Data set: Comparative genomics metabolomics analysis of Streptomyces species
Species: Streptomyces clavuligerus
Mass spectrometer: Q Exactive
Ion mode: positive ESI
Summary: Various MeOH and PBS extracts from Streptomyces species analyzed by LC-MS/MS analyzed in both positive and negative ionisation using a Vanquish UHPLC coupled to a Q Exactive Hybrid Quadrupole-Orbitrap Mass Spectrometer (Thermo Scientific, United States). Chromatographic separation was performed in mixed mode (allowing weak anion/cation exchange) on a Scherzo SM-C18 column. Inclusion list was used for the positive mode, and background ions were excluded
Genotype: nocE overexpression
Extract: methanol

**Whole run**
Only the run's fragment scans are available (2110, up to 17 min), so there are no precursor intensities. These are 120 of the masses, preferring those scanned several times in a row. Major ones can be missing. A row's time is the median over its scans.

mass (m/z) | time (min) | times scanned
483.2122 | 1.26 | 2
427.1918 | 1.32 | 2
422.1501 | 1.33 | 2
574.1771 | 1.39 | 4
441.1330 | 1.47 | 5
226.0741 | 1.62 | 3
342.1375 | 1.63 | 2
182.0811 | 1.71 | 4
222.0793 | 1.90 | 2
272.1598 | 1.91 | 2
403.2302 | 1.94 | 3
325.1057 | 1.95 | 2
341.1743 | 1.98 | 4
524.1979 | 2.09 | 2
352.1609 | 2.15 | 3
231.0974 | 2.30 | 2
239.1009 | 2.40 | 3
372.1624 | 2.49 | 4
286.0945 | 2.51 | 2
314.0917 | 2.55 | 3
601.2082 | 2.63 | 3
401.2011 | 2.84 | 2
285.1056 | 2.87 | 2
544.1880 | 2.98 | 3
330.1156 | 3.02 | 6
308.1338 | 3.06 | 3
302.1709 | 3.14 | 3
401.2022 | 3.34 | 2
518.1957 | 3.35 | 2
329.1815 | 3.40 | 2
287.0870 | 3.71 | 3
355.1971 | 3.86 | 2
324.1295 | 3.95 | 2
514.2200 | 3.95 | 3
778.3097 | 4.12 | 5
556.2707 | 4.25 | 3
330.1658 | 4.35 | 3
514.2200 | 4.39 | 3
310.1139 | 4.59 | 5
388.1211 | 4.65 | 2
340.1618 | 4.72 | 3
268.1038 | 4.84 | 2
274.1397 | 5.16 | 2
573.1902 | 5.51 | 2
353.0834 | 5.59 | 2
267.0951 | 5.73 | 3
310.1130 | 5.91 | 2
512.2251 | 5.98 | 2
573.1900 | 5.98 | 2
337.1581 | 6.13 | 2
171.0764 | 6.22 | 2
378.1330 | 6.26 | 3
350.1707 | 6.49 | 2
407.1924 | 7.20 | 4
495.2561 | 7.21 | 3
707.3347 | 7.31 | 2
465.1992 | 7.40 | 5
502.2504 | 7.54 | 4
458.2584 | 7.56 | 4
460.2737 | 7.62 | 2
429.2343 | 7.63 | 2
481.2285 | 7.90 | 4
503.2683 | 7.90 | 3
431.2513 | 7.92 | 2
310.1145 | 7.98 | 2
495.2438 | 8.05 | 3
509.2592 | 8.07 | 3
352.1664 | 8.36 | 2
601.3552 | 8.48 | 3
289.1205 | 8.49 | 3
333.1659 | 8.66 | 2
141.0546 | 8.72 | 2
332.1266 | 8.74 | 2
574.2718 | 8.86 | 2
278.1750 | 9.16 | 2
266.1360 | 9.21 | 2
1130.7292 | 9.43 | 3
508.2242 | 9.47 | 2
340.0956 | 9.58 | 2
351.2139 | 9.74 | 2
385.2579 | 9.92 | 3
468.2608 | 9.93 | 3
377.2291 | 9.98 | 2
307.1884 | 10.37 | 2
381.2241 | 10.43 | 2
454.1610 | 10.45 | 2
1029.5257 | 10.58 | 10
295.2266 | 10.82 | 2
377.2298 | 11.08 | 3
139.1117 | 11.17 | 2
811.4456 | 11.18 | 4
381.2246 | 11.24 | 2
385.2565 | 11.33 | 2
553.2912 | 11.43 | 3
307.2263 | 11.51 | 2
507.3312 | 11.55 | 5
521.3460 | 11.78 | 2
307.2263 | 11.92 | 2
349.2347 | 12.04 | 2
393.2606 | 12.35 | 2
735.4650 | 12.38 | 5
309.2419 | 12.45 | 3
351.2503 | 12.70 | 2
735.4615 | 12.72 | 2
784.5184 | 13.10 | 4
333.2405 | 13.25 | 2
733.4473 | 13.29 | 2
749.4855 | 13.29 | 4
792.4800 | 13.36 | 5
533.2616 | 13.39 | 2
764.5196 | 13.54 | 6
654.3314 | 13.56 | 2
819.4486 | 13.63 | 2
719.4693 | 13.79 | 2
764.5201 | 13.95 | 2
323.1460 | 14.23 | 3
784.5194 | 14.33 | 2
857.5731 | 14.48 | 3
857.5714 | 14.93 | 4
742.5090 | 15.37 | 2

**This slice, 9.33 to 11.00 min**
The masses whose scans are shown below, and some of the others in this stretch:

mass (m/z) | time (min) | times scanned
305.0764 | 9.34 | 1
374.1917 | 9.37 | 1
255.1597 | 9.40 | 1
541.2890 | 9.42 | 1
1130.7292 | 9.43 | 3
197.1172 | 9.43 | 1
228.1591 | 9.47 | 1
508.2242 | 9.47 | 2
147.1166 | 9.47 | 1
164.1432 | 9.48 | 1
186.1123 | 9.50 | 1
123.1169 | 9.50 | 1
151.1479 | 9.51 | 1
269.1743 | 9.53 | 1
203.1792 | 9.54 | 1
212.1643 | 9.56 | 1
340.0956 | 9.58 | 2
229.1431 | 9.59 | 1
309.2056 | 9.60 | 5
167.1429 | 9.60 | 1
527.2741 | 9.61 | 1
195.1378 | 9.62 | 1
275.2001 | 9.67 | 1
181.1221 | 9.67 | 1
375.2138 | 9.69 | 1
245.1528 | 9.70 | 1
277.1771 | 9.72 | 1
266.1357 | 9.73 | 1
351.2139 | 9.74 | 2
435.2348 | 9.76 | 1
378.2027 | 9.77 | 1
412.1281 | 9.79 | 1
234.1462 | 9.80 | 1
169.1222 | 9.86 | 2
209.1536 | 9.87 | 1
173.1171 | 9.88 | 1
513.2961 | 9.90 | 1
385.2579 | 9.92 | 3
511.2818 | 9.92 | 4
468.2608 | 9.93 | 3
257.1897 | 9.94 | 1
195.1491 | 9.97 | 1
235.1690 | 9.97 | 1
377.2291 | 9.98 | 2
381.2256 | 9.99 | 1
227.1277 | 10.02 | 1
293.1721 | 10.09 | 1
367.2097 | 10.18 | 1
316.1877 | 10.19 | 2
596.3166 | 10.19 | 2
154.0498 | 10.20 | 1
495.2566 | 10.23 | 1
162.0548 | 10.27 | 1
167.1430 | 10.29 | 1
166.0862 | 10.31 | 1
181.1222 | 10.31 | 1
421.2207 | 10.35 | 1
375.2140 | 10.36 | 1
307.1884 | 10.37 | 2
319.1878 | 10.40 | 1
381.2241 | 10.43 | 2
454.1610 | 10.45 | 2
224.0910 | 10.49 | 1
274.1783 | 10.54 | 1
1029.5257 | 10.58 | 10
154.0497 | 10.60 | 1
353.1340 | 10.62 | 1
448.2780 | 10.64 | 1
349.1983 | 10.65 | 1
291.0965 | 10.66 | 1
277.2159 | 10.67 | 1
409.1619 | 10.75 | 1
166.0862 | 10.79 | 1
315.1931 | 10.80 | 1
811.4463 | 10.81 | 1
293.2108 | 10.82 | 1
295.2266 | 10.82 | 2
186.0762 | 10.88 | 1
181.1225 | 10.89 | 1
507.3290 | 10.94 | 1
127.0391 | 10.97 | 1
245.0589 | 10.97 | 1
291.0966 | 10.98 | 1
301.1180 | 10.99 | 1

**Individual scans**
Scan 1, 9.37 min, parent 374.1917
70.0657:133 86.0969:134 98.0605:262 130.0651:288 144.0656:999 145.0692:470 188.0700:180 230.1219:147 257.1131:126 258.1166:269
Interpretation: Small ions: 144.0656 C6H10NO3+, 130.0651 C9H8N+, 98.0605 C5H8NO+, 86.0969 C5H12N+, 70.0657 C4H8N+. Formula: undetermined. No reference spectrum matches.

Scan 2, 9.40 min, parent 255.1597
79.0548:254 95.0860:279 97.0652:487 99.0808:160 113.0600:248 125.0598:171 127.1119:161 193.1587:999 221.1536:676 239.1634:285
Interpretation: The ion is C14H23O4+.
Peak assignments:
- 193.1587 = C13H21O+ loss of CH2O3
- 127.1119 = C8H15O+
- 125.0598 = C7H9O2+
- 113.0600 = C6H9O2+
- 99.0808 = C6H11O+
- 97.0652 = C6H9O+
- 95.0860 = C7H11+
- 79.0548 = C6H7+

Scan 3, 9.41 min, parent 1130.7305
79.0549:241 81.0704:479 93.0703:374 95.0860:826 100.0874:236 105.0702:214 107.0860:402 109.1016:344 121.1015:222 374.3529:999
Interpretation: The ion is C58H104N3O18+.
Peak assignments:
- 374.3529 = C24H44N3+
- 121.1015 = C9H13+
- 109.1016 = C8H13+
- 107.0860 = C8H11+
- 105.0702 = C8H9+
- 100.0874 = C4H10N3+
- 95.0860 = C7H11+
- 93.0703 = C7H9+
- 81.0704 = C6H9+
- 79.0549 = C6H7+

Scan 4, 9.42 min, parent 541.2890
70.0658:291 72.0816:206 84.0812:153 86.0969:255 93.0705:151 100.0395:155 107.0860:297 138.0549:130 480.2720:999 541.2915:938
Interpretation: C28H42N2NaO7+; most likely C28H42N2O7 as [M+Na]+. No structure assigned.
Peak assignments:
- 541.2915 = C28H42N2NaO7+ (precursor)
- 480.2720 = C27H39NNaO5+ loss of CH3NO2
- 138.0549 = C7H8NO2+
- 107.0860 = C8H11+
- 100.0395 = C4H6NO2+
- 93.0705 = C7H9+
- 86.0969 = C5H12N+
- 84.0812 = C5H10N+
- 72.0816 = C4H10N+
- 70.0658 = C4H8N+

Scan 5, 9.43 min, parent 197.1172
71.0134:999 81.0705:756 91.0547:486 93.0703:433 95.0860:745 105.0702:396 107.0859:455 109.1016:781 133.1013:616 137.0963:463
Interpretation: Level 4: C11H17O3+.
Peak assignments:
- 137.0963 = C9H13O+ loss of C2H4O2
- 133.1013 = C10H13+ loss of CH2O2 + H2O
- 109.1016 = C8H13+ loss of C3H4O3
- 107.0859 = C8H11+ loss of C3H6O3
- 105.0702 = C8H9+ loss of C3H8O3
- 95.0860 = C7H11+
- 93.0703 = C7H9+
- 91.0547 = C7H7+
- 81.0705 = C6H9+
- 71.0134 = C3H3O2+

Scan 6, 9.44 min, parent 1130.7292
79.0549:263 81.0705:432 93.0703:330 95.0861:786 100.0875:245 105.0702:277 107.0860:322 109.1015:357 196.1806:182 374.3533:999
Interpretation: C58H104N3O18+; most likely C58H103N3O18 as [M+H]+. No structure assigned. Class: Macrolides and analogues.
Peak assignments:
- 374.3533 = C24H44N3+
- 196.1806 = C11H22N3+
- 109.1015 = C8H13+
- 107.0860 = C8H11+
- 105.0702 = C8H9+
- 100.0875 = C4H10N3+
- 95.0861 = C7H11+
- 93.0703 = C7H9+
- 81.0705 = C6H9+
- 79.0549 = C6H7+

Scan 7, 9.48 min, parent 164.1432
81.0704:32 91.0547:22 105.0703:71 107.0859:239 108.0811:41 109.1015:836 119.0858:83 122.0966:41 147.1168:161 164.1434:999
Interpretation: The ion is C11H18N+.
Peak assignments:
- 164.1434 = C11H18N+ (precursor)
- 147.1168 = C11H15+ loss of NH3
- 122.0966 = C8H12N+ loss of C3H6
- 119.0858 = C9H11+ loss of C2H7N
- 109.1015 = C8H13+ loss of C3H5N
- 108.0811 = C7H10N+ loss of C4H8
- 107.0859 = C8H11+ loss of C3H7N
- 105.0703 = C8H9+ loss of C3H9N

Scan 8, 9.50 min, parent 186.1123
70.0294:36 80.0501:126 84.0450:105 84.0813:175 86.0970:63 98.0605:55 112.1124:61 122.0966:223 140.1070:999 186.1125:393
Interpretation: The ion is C9H16NO3+. Class: Carboxylic acids and derivatives.
Peak assignments:
- 186.1125 = C9H16NO3+ (precursor)
- 140.1070 = C8H14NO+ loss of CH2O2
- 122.0966 = C8H12N+ loss of CH2O2 + H2O
- 112.1124 = C7H14N+ loss of C2H2O3
- 98.0605 = C5H8NO+ loss of C4H8O2
- 86.0970 = C5H12N+
- 84.0813 = C5H10N+
- 84.0450 = C4H6NO+
- 80.0501 = C5H6N+

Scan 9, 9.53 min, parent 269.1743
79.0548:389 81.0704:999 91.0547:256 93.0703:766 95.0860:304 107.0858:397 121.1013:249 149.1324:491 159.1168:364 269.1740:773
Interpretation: The ion is C15H25O4+.
Peak assignments:
- 269.1740 = C15H25O4+ (precursor)
- 159.1168 = C12H15+
- 149.1324 = C11H17+
- 121.1013 = C9H13+
- 107.0858 = C8H11+
- 95.0860 = C7H11+
- 93.0703 = C7H9+
- 91.0547 = C7H7+
- 81.0704 = C6H9+
- 79.0548 = C6H7+

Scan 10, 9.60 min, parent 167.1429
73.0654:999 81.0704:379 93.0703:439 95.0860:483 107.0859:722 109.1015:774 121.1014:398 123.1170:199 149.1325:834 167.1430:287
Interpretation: The ion is C11H19O+.
Peak assignments:
- 167.1430 = C11H19O+ (precursor)
- 149.1325 = C11H17+ loss of H2O
- 123.1170 = C9H15+ loss of C2H4O
- 121.1014 = C9H13+ loss of C2H6O
- 109.1015 = C8H13+ loss of C3H6O
- 107.0859 = C8H11+ loss of C3H8O
- 95.0860 = C7H11+ loss of C4H8O
- 93.0703 = C7H9+ loss of C4H10O
- 81.0704 = C6H9+ loss of C5H10O
- 73.0654 = C4H9O+ loss of C7H10

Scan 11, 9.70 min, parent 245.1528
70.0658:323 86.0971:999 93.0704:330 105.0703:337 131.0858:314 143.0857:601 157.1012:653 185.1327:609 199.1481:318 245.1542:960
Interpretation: Neutral losses: CH2O2 to 199.1481, C2H4O2 to 185.1327. Small ions: 157.1012 C12H13+, 143.0857 C11H11+, 131.0858 C10H11+, 105.0703 C8H9+, 93.0704 C7H9+, 86.0971 C5H12N+, 70.0658 C4H8N+. Formula: undetermined. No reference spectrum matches.

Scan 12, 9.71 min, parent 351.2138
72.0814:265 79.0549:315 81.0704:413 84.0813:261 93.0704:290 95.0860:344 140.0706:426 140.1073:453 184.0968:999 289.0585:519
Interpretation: Small ions: 140.1073 C8H14NO+, 140.0706 C7H10NO2+, 95.0860 C7H11+, 93.0704 C7H9+, 84.0813 C5H10N+, 81.0704 C6H9+, 79.0549 C6H7+, 72.0814 C4H10N+. Formula: undetermined. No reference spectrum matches.

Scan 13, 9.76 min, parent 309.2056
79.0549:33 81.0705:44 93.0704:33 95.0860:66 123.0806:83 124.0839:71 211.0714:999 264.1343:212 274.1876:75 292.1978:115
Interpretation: The ion is C18H29O4+. This scan alone may not settle the call. Some main peaks are unassigned, so the spectrum may be mixed.

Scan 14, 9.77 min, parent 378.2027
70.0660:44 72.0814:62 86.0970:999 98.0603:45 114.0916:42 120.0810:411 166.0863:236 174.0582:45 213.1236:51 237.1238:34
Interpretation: C19H28N3O5+; most likely C19H27N3O5 as [M+H]+. No structure assigned.
Peak assignments:
- 213.1236 = C10H17N2O3+
- 166.0863 = C9H12NO2+
- 120.0810 = C8H10N+
- 114.0916 = C6H12NO+
- 98.0603 = C5H8NO+
- 86.0970 = C5H12N+
- 72.0814 = C4H10N+
- 70.0660 = C4H8N+

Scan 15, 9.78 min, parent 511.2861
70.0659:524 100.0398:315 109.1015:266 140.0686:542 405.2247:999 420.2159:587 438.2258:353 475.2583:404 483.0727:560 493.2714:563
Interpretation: Small ions: 109.1015 C8H13+, 100.0398 C4H6NO2+. Formula: undetermined. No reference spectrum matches.

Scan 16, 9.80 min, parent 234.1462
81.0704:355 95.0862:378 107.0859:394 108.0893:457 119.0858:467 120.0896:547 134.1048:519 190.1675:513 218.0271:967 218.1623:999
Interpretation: The ion is C12H21NNaO2+. Another ion of the same compound would help confirm this. Some main peaks are unassigned, so the spectrum may be mixed.

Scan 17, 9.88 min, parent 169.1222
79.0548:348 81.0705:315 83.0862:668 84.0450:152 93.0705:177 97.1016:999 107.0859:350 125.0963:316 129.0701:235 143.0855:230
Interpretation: The ion is C10H17O2+.
Peak assignments:
- 125.0963 = C8H13O+ loss of C2H4O
- 107.0859 = C8H11+ loss of C2H6O2
- 97.1016 = C7H13+ loss of C3H4O2
- 93.0705 = C7H9+ loss of C3H8O2
- 83.0862 = C6H11+ loss of C4H6O2
- 81.0705 = C6H9+ loss of C4H8O2
- 79.0548 = C6H7+ loss of C4H10O2

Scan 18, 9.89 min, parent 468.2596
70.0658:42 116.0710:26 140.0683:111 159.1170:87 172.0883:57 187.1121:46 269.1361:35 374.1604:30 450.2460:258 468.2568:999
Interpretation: Small ions: 159.1170 C12H15+, 116.0710 C5H10NO2+, 70.0658 C4H8N+. Formula: undetermined. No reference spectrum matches.

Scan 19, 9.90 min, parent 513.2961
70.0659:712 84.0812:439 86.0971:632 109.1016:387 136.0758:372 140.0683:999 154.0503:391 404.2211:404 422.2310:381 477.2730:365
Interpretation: Small ions: 154.0503 C7H8NO3+, 136.0758 C8H10NO+, 109.1016 C8H13+, 86.0971 C5H12N+, 84.0812 C5H10N+. Formula: undetermined. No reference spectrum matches.

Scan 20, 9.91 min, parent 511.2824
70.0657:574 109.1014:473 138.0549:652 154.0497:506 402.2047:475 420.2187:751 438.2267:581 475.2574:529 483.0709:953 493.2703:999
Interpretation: C29H39N2O6+; most likely C29H38N2O6 as [M+H]+. No structure assigned.
Peak assignments:
- 493.2703 = C29H37N2O5+ loss of H2O
- 420.2187 = C26H30NO4+ loss of C3H9NO2
- 402.2047 = C23H30O6+•
- 154.0497 = C7H8NO3+
- 138.0549 = C7H8NO2+
- 109.1014 = C8H13+
- 70.0657 = C4H8N+

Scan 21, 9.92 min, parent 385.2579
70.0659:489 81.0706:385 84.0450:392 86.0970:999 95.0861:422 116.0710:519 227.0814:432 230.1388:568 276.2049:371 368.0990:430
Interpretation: Small ions: 116.0710 C5H10NO2+, 95.0861 C7H11+, 86.0970 C5H12N+, 84.0450 C4H6NO+, 81.0706 C6H9+. Formula: undetermined. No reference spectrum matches.

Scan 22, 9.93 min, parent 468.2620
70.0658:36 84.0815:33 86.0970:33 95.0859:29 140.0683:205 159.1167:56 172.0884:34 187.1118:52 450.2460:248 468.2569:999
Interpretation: Small ions: 95.0859 C7H11+, 86.0970 C5H12N+. Formula: undetermined. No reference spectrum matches.

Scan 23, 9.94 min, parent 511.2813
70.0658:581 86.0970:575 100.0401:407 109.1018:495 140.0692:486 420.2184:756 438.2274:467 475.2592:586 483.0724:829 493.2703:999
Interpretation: C29H39N2O6+; most likely C29H38N2O6 as [M+H]+. No structure assigned.
Peak assignments:
- 493.2703 = C29H37N2O5+ loss of H2O
- 475.2592 = C29H35N2O4+ loss of 2 H2O
- 438.2274 = C26H32NO5+ loss of C3H7NO
- 420.2184 = C26H30NO4+ loss of C3H9NO2
- 109.1018 = C8H13+
- 100.0401 = C4H6NO2+
- 86.0970 = C5H12N+
- 70.0658 = C4H8N+

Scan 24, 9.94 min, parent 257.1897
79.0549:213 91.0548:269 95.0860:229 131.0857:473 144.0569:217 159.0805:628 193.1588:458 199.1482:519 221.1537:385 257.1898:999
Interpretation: The ion is C18H25O+. Another ion of the same compound would help confirm this.
Peak assignments:
- 257.1898 = C18H25O+ (precursor)
- 199.1482 = C15H19+ loss of C3H6O
- 193.1588 = C13H21O+ loss of C5H4
- 159.0805 = C11H11O+ loss of C7H14
- 144.0569 = C10H8O+•
- 131.0857 = C10H11+
- 95.0860 = C7H11+
- 91.0548 = C7H7+
- 79.0549 = C6H7+

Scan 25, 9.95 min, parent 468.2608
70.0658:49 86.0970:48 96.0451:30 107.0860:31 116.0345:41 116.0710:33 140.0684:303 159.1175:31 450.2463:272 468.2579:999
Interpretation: Small ions: 159.1175 C12H15+, 116.0710 C5H10NO2+, 116.0345 C4H6NO3+, 107.0860 C8H11+, 96.0451 C5H6NO+, 86.0970 C5H12N+, 70.0658 C4H8N+. Formula: undetermined. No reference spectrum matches.

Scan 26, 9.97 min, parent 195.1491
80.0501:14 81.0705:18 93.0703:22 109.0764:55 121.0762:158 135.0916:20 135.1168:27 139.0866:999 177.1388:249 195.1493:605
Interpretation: The ion is C11H19N2O+. Class: Diazines.
Peak assignments:
- 195.1493 = C11H19N2O+ (precursor)
- 177.1388 = C11H17N2+ loss of H2O
- 139.0866 = C7H11N2O+ loss of C4H8
- 121.0762 = C7H9N2+ loss of C4H10O
- 109.0764 = C6H9N2+ loss of C5H10O

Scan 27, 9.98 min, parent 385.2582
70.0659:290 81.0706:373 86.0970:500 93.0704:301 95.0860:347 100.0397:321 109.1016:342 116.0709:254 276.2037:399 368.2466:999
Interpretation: Small ions: 116.0709 C5H10NO2+, 109.1016 C8H13+, 100.0397 C4H6NO2+, 95.0860 C7H11+, 93.0704 C7H9+, 86.0970 C5H12N+. Formula: undetermined. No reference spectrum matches.

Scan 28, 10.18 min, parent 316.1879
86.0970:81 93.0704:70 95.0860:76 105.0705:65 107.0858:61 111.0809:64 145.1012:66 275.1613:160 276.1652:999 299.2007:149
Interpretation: Small ions: 145.1012 C11H13+, 111.0809 C7H11O+, 107.0858 C8H11+, 105.0705 C8H9+, 95.0860 C7H11+, 93.0704 C7H9+, 86.0970 C5H12N+. Formula: undetermined. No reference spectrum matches.

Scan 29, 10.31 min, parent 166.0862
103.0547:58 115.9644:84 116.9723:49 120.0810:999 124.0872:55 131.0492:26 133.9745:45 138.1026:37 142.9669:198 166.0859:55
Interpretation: C9H12NO2+; most likely C9H11NO2 as [M+H]+. No structure assigned. Class: Carboxylic acids and derivatives.
Peak assignments:
- 166.0859 = C9H12NO2+ (precursor)
- 120.0810 = C8H10N+ loss of CH2O2
- 103.0547 = C8H7+ loss of CH5NO2
Candidates for C9H11NO2 [M+H]+, with the chance of each:
- Phenylalanine, NC(Cc1ccccc1)C(=O)O (0.44)
- none of these (0.56)

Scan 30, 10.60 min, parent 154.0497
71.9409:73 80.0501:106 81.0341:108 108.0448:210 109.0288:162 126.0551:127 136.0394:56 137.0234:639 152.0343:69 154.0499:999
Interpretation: C7H8NO3+; most likely C7H7NO3 as [M+H]+. No structure assigned.
Peak assignments:
- 154.0499 = C7H8NO3+ (precursor)
- 137.0234 = C7H5O3+ loss of NH3
- 136.0394 = C7H6NO2+ loss of H2O
- 126.0551 = C6H8NO2+ loss of CO
- 109.0288 = C6H5O2+ loss of CH3NO
- 108.0448 = C6H6NO+ loss of CH2O2
- 81.0341 = C5H5O+ loss of C2H3NO2
- 80.0501 = C5H6N+ loss of C2H2O3

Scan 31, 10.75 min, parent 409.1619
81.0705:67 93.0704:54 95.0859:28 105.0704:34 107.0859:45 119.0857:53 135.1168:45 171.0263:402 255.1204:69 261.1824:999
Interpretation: Best ion formula, uncertain: C22H26NaO6+. Another ion of the same compound would help confirm this.

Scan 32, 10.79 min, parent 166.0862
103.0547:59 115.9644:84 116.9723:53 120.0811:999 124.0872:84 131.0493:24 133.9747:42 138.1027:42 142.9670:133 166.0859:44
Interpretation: C9H12NO2+; most likely C9H11NO2 as [M+H]+. No structure assigned. Class: Carboxylic acids and derivatives.
Peak assignments:
- 166.0859 = C9H12NO2+ (precursor)
- 120.0811 = C8H10N+ loss of CH2O2
- 103.0547 = C8H7+ loss of CH5NO2
Candidates for C9H11NO2 [M+H]+, with the chance of each:
- Phenylalanine, NC(Cc1ccccc1)C(=O)O (0.44)
- none of these (0.56)

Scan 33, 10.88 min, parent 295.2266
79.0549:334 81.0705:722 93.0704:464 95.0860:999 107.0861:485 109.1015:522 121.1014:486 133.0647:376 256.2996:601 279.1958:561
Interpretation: The ion is C18H31O3+.
Peak assignments:
- 279.1958 = C17H27O3+ loss of CH4
- 133.0647 = C9H9O+
- 121.1014 = C9H13+
- 109.1015 = C8H13+
- 107.0861 = C8H11+
- 95.0860 = C7H11+
- 93.0704 = C7H9+
- 81.0705 = C6H9+
- 79.0549 = C6H7+

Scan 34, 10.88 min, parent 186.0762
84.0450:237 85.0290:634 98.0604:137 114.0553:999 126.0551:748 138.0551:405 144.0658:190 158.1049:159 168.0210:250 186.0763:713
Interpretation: The ion is C8H12NO4+.
Peak assignments:
- 186.0763 = C8H12NO4+ (precursor)
- 144.0658 = C6H10NO3+ loss of C2H2O
- 138.0551 = C7H8NO2+ loss of CH4O2
- 126.0551 = C6H8NO2+ loss of C2H4O2
- 114.0553 = C5H8NO2+ loss of C3H4O2
- 98.0604 = C5H8NO+ loss of C3H4O3
- 85.0290 = C4H5O2+
- 84.0450 = C4H6NO+

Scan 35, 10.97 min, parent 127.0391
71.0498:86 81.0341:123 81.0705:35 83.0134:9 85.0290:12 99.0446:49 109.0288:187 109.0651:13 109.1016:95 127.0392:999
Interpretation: The ion is C6H7O3+.
Peak assignments:
- 127.0392 = C6H7O3+ (precursor)
- 109.0288 = C6H5O2+ loss of H2O
- 99.0446 = C5H7O2+ loss of CO
- 85.0290 = C4H5O2+ loss of C2H2O
- 83.0134 = C4H3O2+ loss of C2H4O
- 81.0341 = C5H5O+ loss of CH2O2
- 71.0498 = C4H7O+ loss of C2O2

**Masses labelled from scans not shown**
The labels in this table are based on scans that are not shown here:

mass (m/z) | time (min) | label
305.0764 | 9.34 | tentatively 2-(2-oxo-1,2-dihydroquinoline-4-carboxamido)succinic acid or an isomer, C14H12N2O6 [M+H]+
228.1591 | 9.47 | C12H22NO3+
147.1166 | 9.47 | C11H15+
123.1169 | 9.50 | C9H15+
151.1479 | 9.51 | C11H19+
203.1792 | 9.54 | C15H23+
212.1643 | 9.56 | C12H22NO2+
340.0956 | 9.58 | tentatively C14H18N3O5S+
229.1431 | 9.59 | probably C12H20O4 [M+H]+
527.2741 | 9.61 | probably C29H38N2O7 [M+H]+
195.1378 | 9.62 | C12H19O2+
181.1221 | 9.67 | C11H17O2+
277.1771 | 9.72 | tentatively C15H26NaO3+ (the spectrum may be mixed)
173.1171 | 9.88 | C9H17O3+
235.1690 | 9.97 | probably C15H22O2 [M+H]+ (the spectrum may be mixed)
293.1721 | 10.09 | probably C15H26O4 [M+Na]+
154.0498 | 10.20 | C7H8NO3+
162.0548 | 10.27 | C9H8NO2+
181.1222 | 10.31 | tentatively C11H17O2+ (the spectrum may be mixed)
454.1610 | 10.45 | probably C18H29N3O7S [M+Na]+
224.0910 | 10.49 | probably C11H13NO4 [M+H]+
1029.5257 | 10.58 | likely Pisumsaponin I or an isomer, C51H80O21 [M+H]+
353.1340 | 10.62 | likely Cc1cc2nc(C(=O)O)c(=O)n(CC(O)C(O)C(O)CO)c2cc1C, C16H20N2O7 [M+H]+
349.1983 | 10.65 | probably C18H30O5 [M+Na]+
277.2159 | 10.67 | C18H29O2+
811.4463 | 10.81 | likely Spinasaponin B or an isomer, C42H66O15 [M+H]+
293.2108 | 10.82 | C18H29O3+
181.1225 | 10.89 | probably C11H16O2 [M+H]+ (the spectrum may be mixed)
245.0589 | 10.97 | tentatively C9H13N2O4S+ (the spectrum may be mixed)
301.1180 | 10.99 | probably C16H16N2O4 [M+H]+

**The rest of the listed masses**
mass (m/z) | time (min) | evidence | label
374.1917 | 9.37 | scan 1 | unknown
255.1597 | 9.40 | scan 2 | C14H23O4+
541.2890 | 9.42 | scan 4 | probably C28H42N2O7 [M+Na]+
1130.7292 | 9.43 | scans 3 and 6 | probably C58H103N3O18 [M+H]+
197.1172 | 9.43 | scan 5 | C11H17O3+
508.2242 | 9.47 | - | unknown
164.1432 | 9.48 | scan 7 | C11H18N+
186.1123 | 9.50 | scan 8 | C9H16NO3+
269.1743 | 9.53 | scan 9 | C15H25O4+
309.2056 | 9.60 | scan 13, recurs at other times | probably C18H29O4+ (the spectrum may be mixed) (perhaps background, or a peak's tail)
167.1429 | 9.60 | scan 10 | C11H19O+
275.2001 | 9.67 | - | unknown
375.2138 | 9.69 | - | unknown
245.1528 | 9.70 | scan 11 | unknown
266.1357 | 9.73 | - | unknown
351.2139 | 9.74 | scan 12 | unknown
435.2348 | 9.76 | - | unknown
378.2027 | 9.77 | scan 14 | probably C19H27N3O5 [M+H]+
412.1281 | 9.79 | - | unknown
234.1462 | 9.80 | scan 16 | probably C12H21NNaO2+ (the spectrum may be mixed)
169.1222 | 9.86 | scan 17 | C10H17O2+
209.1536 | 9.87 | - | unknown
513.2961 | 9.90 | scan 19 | unknown
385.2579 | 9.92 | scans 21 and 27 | unknown
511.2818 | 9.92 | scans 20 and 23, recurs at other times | probably C29H38N2O6 [M+H]+ (perhaps background, or a peak's tail)
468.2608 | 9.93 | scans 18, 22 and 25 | unknown
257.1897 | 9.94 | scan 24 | probably C18H25O+
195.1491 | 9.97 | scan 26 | C11H19N2O+
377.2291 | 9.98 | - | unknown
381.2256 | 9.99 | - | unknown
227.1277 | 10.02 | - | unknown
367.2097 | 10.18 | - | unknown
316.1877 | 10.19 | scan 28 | unknown
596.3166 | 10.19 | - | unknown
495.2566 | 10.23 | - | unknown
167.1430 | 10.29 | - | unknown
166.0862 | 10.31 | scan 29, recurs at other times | probably C9H11NO2 [M+H]+ (perhaps background, or a peak's tail)
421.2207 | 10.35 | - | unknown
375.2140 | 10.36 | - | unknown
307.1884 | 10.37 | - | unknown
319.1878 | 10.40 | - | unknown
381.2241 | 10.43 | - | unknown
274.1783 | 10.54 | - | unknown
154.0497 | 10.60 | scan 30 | probably C7H7NO3 [M+H]+
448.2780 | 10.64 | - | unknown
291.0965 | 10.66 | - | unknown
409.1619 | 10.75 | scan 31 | tentatively C22H26NaO6+
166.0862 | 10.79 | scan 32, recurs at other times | probably C9H11NO2 [M+H]+ (perhaps background, or a peak's tail)
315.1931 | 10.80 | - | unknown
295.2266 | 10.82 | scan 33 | C18H31O3+
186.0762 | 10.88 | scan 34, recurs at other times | C8H12NO4+ (perhaps background, or a peak's tail)
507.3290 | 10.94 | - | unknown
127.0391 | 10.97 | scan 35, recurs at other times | C6H7O3+ (perhaps background, or a peak's tail)
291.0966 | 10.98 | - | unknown